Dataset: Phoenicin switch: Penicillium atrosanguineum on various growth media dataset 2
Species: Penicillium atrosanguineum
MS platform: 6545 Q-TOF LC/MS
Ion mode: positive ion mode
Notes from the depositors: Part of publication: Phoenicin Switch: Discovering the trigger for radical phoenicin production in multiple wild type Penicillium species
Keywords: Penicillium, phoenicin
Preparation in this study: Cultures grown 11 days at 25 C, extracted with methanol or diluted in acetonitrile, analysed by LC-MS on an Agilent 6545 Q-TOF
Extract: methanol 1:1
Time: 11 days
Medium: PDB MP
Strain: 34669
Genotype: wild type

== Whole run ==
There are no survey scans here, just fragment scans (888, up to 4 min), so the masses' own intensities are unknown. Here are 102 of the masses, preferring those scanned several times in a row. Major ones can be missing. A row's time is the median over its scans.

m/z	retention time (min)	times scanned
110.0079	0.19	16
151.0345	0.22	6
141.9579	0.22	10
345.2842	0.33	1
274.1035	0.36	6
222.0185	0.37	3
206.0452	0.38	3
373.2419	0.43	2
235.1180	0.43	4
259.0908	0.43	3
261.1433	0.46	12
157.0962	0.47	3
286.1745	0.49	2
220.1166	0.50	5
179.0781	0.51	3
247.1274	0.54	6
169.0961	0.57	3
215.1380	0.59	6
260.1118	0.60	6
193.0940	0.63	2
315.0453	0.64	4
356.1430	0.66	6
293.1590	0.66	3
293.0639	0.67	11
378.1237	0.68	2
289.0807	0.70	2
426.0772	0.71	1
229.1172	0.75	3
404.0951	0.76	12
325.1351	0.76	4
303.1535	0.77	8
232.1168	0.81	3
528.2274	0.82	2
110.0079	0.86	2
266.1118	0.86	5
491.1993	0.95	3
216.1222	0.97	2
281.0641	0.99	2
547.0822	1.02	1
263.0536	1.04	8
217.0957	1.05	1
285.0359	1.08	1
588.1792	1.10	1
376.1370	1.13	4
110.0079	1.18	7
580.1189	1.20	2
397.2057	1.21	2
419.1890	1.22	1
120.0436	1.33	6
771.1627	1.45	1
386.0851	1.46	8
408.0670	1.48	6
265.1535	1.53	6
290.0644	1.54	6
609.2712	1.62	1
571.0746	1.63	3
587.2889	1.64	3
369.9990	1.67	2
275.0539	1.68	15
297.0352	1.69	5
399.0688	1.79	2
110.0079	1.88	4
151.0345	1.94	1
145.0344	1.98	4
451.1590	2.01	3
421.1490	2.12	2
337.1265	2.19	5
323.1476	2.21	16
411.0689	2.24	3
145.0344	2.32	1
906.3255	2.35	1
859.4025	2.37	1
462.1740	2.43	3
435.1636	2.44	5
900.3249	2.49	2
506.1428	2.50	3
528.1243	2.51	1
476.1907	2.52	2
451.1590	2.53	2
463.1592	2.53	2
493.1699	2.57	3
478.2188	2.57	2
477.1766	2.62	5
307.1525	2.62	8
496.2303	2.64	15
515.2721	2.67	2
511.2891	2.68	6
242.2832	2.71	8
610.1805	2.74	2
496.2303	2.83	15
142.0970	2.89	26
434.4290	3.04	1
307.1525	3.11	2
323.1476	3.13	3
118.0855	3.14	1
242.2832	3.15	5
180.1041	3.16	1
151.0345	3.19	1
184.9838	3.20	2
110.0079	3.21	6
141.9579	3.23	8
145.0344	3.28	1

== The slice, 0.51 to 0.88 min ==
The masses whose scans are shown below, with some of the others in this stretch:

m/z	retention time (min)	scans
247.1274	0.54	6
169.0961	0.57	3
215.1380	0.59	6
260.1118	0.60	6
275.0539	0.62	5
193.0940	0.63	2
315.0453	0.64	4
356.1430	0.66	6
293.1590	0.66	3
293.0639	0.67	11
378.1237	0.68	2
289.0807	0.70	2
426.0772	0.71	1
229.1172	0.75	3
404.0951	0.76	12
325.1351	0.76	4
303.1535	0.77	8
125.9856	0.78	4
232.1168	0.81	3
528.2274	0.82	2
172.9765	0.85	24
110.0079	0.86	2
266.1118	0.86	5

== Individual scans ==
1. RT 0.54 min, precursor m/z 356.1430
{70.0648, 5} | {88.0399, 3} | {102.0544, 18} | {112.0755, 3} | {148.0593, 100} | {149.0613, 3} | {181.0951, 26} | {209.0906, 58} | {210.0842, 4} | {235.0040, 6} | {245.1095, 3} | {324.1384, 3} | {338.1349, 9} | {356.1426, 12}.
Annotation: C15H22N3O7+; most likely C15H21N3O7 as [M+H]+. No structure assigned. (p = 0.89).
Possible structures for C15H21N3O7 [M+H]+ (probability):
O=C(O)CCC(NC(=O)C1CCCN1C(=O)C1CCC(=O)N1)C(=O)O (in silico), p=12%
something else, p=88%
Peak assignments:
70.0648 C4H8N+
102.0544 C4H8NO2+
148.0593 C5H10NO4+
181.0951 C9H13N2O2+
209.0906 C10H13N2O3+
338.1349 C15H20N3O6+ (H2O lost)
356.1426 precursor

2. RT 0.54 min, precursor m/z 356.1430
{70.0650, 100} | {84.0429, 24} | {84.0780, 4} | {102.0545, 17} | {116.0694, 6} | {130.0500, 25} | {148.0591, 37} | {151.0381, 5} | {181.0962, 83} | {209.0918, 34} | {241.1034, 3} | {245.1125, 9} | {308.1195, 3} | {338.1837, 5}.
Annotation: C15H22N3O7+; most likely C15H21N3O7 as [M+H]+. No structure assigned. (p = 0.92). Likely class: Polypeptides.
Possible structures (probability):
O=C(O)CCC(NC(=O)C1CCCN1C(=O)C1CCC(=O)N1)C(=O)O as [M+H]+ (in silico), p=18%
Glu-Pro-Glu, NC(CCC(=O)O)C(=O)N1CCCC1C(=O)NC(CCC(=O)O)C(=O)O as [M+H-H2O]+, p=4%
something else, p=78%
Peak assignments:
70.0650 C4H8N+
84.0429 C4H6NO+
102.0545 C4H8NO2+
116.0694 C5H10NO2+
130.0500 C5H8NO3+
148.0591 C5H10NO4+
151.0381 C8H7O3+
181.0962 C9H13N2O2+
209.0918 C10H13N2O3+
245.1125 C10H17N2O5+

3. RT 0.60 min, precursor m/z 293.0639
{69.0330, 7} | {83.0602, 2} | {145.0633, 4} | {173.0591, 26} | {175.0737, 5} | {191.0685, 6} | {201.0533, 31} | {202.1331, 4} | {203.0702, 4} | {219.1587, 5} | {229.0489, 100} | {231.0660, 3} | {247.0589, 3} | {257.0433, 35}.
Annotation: C14H13O7+; most likely C14H12O7 as [M+H]+. No structure assigned. (p = 0.98).
Peak assignments:
69.0330 C4H5O+
145.0633 C10H9O+
173.0591 C11H9O2+
175.0737 C11H11O2+
191.0685 C11H11O3+
201.0533 C12H9O3+ (C2H4O4 lost)
203.0702 C12H11O3+ (C2H2O4 lost)
229.0489 C13H9O4+ (CH2O2 + H2O lost)
257.0433 C14H9O5+ (2 H2O lost)

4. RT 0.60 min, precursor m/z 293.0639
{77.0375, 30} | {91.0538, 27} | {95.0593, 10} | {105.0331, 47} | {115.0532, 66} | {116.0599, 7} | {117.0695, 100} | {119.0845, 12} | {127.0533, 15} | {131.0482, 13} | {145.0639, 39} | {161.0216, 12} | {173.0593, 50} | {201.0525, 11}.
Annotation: C14H13O7+; most likely C14H12O7 as [M+H]+. No structure assigned. (p = 0.96).
Peak assignments:
77.0375 C6H5+
91.0538 C7H7+
105.0331 C7H5O+
115.0532 C9H7+
117.0695 C9H9+
127.0533 C10H7+
131.0482 C9H7O+
145.0639 C10H9O+
161.0216 C9H5O3+
173.0593 C11H9O2+
201.0525 C12H9O3+ (C2H4O4 lost)

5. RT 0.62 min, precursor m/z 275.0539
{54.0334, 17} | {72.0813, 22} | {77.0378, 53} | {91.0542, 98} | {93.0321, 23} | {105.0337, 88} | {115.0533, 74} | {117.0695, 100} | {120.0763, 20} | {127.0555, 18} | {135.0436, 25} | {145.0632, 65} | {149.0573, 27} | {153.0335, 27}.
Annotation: Comes out with scan 3, and the two masses fit one molecule, C14H12O7, as [M+H]+ there and [M+H-H2O]+ here. That would make the ion C14H11O6+.
Peak assignments:
77.0378 C6H5+
91.0542 C7H7+
93.0321 C6H5O+
105.0337 C7H5O+
115.0533 C9H7+
127.0555 C10H7+
135.0436 C8H7O2+
145.0632 C10H9O+

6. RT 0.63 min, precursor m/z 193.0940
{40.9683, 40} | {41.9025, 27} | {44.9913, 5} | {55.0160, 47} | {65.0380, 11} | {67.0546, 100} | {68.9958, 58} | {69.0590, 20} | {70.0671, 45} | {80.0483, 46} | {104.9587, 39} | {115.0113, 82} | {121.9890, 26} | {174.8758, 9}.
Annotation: Low-mass fragments fit 67.0546 C5H7+, 55.0160 C3H3O+.

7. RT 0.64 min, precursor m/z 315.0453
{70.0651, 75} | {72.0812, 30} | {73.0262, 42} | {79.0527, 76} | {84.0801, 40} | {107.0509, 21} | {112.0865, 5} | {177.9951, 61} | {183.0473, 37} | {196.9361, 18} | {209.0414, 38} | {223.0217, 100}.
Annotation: Comes out with scan 3, and the two masses fit one molecule, C14H12O7, as [M+H]+ there and [M+Na]+ here. From this scan alone: Low-mass fragments fit 84.0801 C5H10N+, 72.0812 C4H10N+, 70.0651 C4H8N+.

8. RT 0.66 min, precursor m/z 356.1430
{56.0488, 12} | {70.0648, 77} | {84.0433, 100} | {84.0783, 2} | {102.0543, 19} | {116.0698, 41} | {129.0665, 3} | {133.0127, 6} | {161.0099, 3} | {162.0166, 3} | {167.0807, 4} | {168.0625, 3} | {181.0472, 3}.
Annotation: Ion formula probably C15H22N3O7+. (p = 0.51).
Possible structures for C15H21N3O7 [M+H]+ (probability):
O=C(O)CCC(NC(=O)C1CCC(=O)N1)C(=O)N1CCCC1C(=O)O (in silico), p=13%
something else, p=87%
Peak assignments:
56.0488 C3H6N+
70.0648 C4H8N+
84.0433 C4H6NO+
102.0543 C4H8NO2+
116.0698 C5H10NO2+
133.0127 C4H5O5+

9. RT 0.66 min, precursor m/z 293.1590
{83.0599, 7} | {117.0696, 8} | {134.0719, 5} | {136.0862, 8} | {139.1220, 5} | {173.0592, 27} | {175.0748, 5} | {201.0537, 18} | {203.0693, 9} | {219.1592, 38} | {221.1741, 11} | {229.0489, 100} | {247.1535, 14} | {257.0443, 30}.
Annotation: Losses from the precursor: CH2O2 to 247.1535, C2H2O3 to 219.1592.

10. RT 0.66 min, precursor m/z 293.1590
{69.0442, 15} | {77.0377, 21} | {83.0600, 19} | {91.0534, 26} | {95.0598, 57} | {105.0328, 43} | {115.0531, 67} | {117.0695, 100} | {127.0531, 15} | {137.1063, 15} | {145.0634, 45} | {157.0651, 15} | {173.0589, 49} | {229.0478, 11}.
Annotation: Low-mass fragments fit 69.0442 C3H5N2+.

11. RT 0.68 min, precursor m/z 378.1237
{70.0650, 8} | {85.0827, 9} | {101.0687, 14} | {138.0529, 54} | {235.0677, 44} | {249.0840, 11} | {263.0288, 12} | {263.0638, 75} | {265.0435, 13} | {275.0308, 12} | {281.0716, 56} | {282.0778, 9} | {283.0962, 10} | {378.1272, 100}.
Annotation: Comes out with scan 1, and together they fit one molecule, C15H21N3O7, as [M+H]+ there and [M+Na]+ here. The ion is then C15H21N3NaO7+.
Possible structures for C15H21N3O7 [M+Na]+ (probability):
O=C(O)CCC(NC(=O)C1CCC(=O)N1)C(=O)N1CCCC1C(=O)O (in silico), p=20%
something else, p=80%
Peak assignments:
70.0650 C4H8N+
235.0677 C9H12N2NaO4+
249.0840 C10H14N2NaO4+
281.0716 C10H14N2NaO6+ (C5H7NO lost)
378.1272 precursor

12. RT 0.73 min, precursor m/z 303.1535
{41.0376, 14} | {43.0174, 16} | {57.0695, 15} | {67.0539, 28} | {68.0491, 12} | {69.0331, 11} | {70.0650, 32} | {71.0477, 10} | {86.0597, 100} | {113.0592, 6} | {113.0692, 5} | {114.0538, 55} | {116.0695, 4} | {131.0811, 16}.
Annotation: Tentatively CC(=O)NC(CCCN(O)C(=O)C=C(C)CCO)C(=O)O (C13H22N2O6, [M+H]+). A better scan would help confirm this. (p = 0.62).
Possible structures for C13H22N2O6 [M+H]+ (probability):
CC(=O)NC(CCCN(O)C(=O)C=C(C)CCO)C(=O)O, p=62%
something else, p=38%
Peak assignments:
41.0376 C3H5+
43.0174 C2H3O+
57.0695 C4H9+
67.0539 C5H7+
68.0491 C4H6N+
69.0331 C4H5O+
70.0650 C4H8N+
71.0477 C4H7O+
86.0597 C4H8NO+
113.0592 C6H9O2+
113.0692 C5H9N2O+
114.0538 C5H8NO2+
116.0695 C5H10NO2+
131.0811 C5H11N2O2+

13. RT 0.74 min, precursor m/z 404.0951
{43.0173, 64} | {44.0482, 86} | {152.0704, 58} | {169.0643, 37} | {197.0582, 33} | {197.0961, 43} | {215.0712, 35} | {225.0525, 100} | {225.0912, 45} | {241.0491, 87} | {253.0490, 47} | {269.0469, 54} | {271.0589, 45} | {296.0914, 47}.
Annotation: Reads as metal adduct ion. A better scan would help confirm this. (p = 0.68)

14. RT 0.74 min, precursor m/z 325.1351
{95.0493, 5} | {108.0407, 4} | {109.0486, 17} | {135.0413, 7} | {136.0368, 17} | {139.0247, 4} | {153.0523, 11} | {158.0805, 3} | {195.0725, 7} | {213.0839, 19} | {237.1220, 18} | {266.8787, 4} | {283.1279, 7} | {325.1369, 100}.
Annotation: Appears at about the same time as scan 12, and the two masses fit one molecule, C13H22N2O6, as [M+H]+ there and [M+Na]+ here. Tentatively CC(=O)NC(CCCN(O)C(=O)C=C(C)CCO)C(=O)O (C13H22N2O6, [M+Na]+). A better scan would help confirm this. (p = 0.69).
Possible structures for C13H22N2O6 [M+Na]+ (probability):
CC(=O)NC(CCCN(O)C(=O)C=C(C)CCO)C(=O)O, p=69%
something else, p=31%
Peak assignments:
95.0493 C6H7O+
108.0407 C4H7NNaO+
109.0486 C3H9O4+
136.0368 C5H7NNaO2+
158.0805 C7H12NO3+
195.0725 C7H12N2NaO3+
325.1369 precursor

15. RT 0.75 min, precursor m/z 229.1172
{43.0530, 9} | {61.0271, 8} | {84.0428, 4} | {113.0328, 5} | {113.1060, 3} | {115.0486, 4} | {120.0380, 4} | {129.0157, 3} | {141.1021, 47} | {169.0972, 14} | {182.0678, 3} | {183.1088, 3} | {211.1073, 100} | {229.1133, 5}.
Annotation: C10H17N2O4+; most likely C10H16N2O4 as [M+H]+. No structure assigned. (p = 0.97). Likely class: Carboxylic acids and derivatives.
Possible structures for C10H16N2O4 [M+H]+ (probability):
CC(C)CC1NC(=O)C(CC(=O)O)NC1=O, p=43%
2-(5-butan-2-yl-3,6-dioxopiperazin-2-yl)acetic acid, CCC(C)C1NC(=O)C(CC(=O)O)NC1=O (in silico), p=3%
something else, p=54%
Peak assignments:
43.0530 C3H7+
61.0271 C2H5O2+
84.0428 C4H6NO+
113.0328 C4H5N2O2+
141.1021 C7H13N2O+ (C3H4O3 lost)
169.0972 C8H13N2O2+ (C2H4O2 lost)
211.1073 C10H15N2O3+ (H2O lost)

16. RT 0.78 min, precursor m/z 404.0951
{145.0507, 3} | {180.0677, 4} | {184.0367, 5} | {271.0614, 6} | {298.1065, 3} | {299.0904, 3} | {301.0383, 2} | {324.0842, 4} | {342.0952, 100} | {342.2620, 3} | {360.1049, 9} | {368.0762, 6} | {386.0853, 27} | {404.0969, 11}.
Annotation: Reads as metal adduct ion. (p = 0.71)

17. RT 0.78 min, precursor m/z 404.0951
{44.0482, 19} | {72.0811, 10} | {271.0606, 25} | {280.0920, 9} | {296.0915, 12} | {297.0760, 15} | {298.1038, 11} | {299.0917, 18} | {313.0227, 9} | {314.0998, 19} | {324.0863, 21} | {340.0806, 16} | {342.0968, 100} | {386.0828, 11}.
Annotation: Reads as metal adduct ion. (p = 0.54)

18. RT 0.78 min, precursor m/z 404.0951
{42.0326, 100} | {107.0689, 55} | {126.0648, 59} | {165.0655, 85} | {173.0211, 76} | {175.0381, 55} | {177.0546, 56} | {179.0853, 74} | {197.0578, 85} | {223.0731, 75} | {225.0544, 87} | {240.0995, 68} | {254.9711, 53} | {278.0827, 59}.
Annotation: Reads as metal adduct ion. A better scan would help confirm this. (p = 0.68)

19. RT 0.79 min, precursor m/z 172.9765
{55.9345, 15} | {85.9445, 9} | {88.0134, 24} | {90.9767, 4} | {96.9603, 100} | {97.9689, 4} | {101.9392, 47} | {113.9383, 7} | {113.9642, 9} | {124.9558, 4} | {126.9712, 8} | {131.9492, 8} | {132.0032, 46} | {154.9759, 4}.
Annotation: Reads as inorganic or metal-containing ion. (p = 0.80)

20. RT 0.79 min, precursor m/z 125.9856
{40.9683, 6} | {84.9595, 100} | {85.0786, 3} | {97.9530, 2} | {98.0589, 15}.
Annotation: Reads as inorganic or metal-containing ion. A better scan would help confirm this. (p = 0.78)

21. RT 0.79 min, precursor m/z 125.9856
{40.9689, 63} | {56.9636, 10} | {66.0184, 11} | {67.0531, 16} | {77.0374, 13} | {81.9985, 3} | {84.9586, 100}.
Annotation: Reads as inorganic or metal-containing ion. A better scan would help confirm this. (p = 0.78)

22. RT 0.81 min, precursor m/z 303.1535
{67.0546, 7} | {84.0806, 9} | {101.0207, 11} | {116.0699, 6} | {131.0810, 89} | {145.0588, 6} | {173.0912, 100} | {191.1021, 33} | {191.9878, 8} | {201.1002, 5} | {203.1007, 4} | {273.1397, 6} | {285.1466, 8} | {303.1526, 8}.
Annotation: Ion formula probably C13H23N2O6+. (p = 0.77).
Peak assignments:
67.0546 C5H7+
84.0806 C5H10N+
116.0699 C5H10NO2+
131.0810 C5H11N2O2+
145.0588 C5H9N2O3+
173.0912 C7H13N2O3+
191.1021 C7H15N2O4+
201.1002 C12H13N2O+
203.1007 C8H15N2O4+
285.1466 C13H21N2O5+ (H2O lost)
303.1526 precursor

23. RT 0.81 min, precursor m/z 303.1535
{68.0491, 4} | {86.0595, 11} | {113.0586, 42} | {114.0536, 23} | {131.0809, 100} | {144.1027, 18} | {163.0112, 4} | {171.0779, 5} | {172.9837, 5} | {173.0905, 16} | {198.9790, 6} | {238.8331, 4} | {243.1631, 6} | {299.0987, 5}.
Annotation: Ion formula probably C13H23N2O6+. A better scan would help confirm this. (p = 0.75).
Peak assignments:
68.0491 C4H6N+
86.0595 C4H8NO+
113.0586 C6H9O2+
114.0536 C5H8NO2+
131.0809 C5H11N2O2+
144.1027 C7H14NO2+
171.0779 C7H11N2O3+
173.0905 C7H13N2O3+

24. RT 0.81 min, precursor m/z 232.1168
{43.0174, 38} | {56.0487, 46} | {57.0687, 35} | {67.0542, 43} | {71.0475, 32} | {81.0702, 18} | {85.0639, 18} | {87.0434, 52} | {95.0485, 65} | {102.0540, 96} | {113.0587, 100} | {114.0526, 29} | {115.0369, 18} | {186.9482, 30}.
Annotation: C10H18NO5+; most likely C10H17NO5 as [M+H]+. No structure assigned. (p = 0.87).
Possible structures for C10H17NO5 [M+H]+ (probability):
CC(=CC(=O)N(O)CCCC(=O)O)CCO (in silico), p=18%
something else, p=82%
Peak assignments:
43.0174 C2H3O+
56.0487 C3H6N+
57.0687 C4H9+
67.0542 C5H7+
71.0475 C4H7O+
81.0702 C6H9+
85.0639 C5H9O+
87.0434 C4H7O2+
95.0485 C6H7O+
102.0540 C4H8NO2+
113.0587 C6H9O2+
115.0369 C5H7O3+

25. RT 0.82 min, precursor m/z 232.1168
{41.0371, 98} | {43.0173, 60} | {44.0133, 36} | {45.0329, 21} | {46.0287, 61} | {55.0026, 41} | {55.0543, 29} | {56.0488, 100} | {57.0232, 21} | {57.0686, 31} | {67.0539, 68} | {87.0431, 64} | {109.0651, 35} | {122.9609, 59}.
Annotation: C10H18NO5+; most likely C10H17NO5 as [M+H]+. No structure assigned. A better scan would help confirm this. (p = 0.90).
Possible structures for C10H17NO5 [M+H]+ (probability):
CC(=CC(=O)N(O)CCCC(=O)O)CCO (in silico), p=14%
something else, p=86%
Peak assignments:
41.0371 C3H5+
43.0173 C2H3O+
44.0133 CH2NO+
45.0329 C2H5O+
46.0287 CH4NO+
55.0543 C4H7+
56.0488 C3H6N+
57.0686 C4H9+
67.0539 C5H7+
87.0431 C4H7O2+
109.0651 C7H9O+

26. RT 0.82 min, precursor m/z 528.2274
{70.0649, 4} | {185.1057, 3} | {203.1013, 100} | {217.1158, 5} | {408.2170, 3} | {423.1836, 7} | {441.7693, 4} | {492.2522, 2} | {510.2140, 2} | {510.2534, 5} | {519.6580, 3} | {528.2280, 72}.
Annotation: C22H34N5O10+; most likely C22H33N5O10 as [M+H]+. No structure assigned. A better scan would help confirm this. (p = 0.77).
Possible structures for C22H33N5O10 [M+H]+ (probability):
CC(C)C(NC(=O)C(CC(=O)O)NC(=O)C1CCC(=O)N1)C(=O)N1CCCC1C(=O)NC(CO)C(=O)O (in silico), p=11%
something else, p=89%
Peak assignments:
70.0649 C4H8N+
203.1013 C8H15N2O4+
528.2280 precursor

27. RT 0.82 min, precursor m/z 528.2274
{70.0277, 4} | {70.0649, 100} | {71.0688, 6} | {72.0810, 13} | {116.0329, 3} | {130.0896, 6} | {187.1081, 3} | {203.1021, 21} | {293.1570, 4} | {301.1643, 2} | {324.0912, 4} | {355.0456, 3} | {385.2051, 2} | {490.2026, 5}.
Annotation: C22H34N5O10+; most likely C22H33N5O10 as [M+H]+. No structure assigned. (p = 0.78).
Possible structures for C22H33N5O10 [M+H]+ (probability):
CC(C)C(NC(=O)C(CC(=O)O)NC(=O)C1CCC(=O)N1)C(=O)N1CCCC1C(=O)NC(CO)C(=O)O (in silico), p=15%
something else, p=85%
Peak assignments:
70.0277 C3H4NO+
70.0649 C4H8N+
72.0810 C4H10N+
203.1021 C8H15N2O4+

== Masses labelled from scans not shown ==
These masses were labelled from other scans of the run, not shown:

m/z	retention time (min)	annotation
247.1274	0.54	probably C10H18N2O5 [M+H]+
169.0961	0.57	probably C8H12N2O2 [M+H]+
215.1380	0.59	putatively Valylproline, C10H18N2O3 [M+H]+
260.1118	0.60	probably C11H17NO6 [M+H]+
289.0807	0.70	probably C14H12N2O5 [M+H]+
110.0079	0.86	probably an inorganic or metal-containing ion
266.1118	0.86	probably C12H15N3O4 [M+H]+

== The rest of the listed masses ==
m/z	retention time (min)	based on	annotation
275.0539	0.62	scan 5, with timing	probably [M+H-H2O]+ of the molecule that gives 293.0639 (C14H12O7)
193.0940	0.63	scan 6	no label
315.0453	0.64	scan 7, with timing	probably [M+Na]+ of the molecule that gives 293.0639 (C14H12O7)
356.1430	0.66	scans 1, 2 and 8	probably C15H21N3O7 [M+H]+
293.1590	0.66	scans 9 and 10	no label
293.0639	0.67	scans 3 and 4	probably C14H12O7 [M+H]+
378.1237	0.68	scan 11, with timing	probably [M+Na]+ of the molecule that gives 356.1430 (C15H21N3O7)
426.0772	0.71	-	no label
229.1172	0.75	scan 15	probably C10H16N2O4 [M+H]+
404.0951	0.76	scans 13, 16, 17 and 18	probably a metal adduct ion
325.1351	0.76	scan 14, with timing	probably [M+Na]+ of the molecule that gives 303.1535 (tentatively CC(=O)NC(CCCN(O)C(=O)C=C(C)CCO)C(=O)O)
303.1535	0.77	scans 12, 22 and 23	tentatively CC(=O)NC(CCCN(O)C(=O)C=C(C)CCO)C(=O)O, C13H22N2O6 [M+H]+
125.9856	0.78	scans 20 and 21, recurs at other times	probably an inorganic or metal-containing ion (perhaps background, or a peak's tail)
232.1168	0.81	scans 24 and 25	probably C10H17NO5 [M+H]+
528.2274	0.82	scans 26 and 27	probably C22H33N5O10 [M+H]+
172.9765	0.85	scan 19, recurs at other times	probably an inorganic or metal-containing ion (perhaps background, or a peak's tail)

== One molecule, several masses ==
- At 0.66 min, 2 masses probably come from one molecule, C15H21N3O7: 356.1430 [M+H]+ and 378.1237 [M+Na]+.
- At 0.67 min, 3 masses probably come from one molecule, C14H12O7: 293.0639 [M+H]+, 315.0453 [M+Na]+ and 275.0539 [M+H-H2O]+.
- At 0.77 min, 2 masses probably come from one molecule, tentatively CC(=O)NC(CCCN(O)C(=O)C=C(C)CCO)C(=O)O (C13H22N2O6): 303.1535 [M+H]+ and 325.1351 [M+Na]+.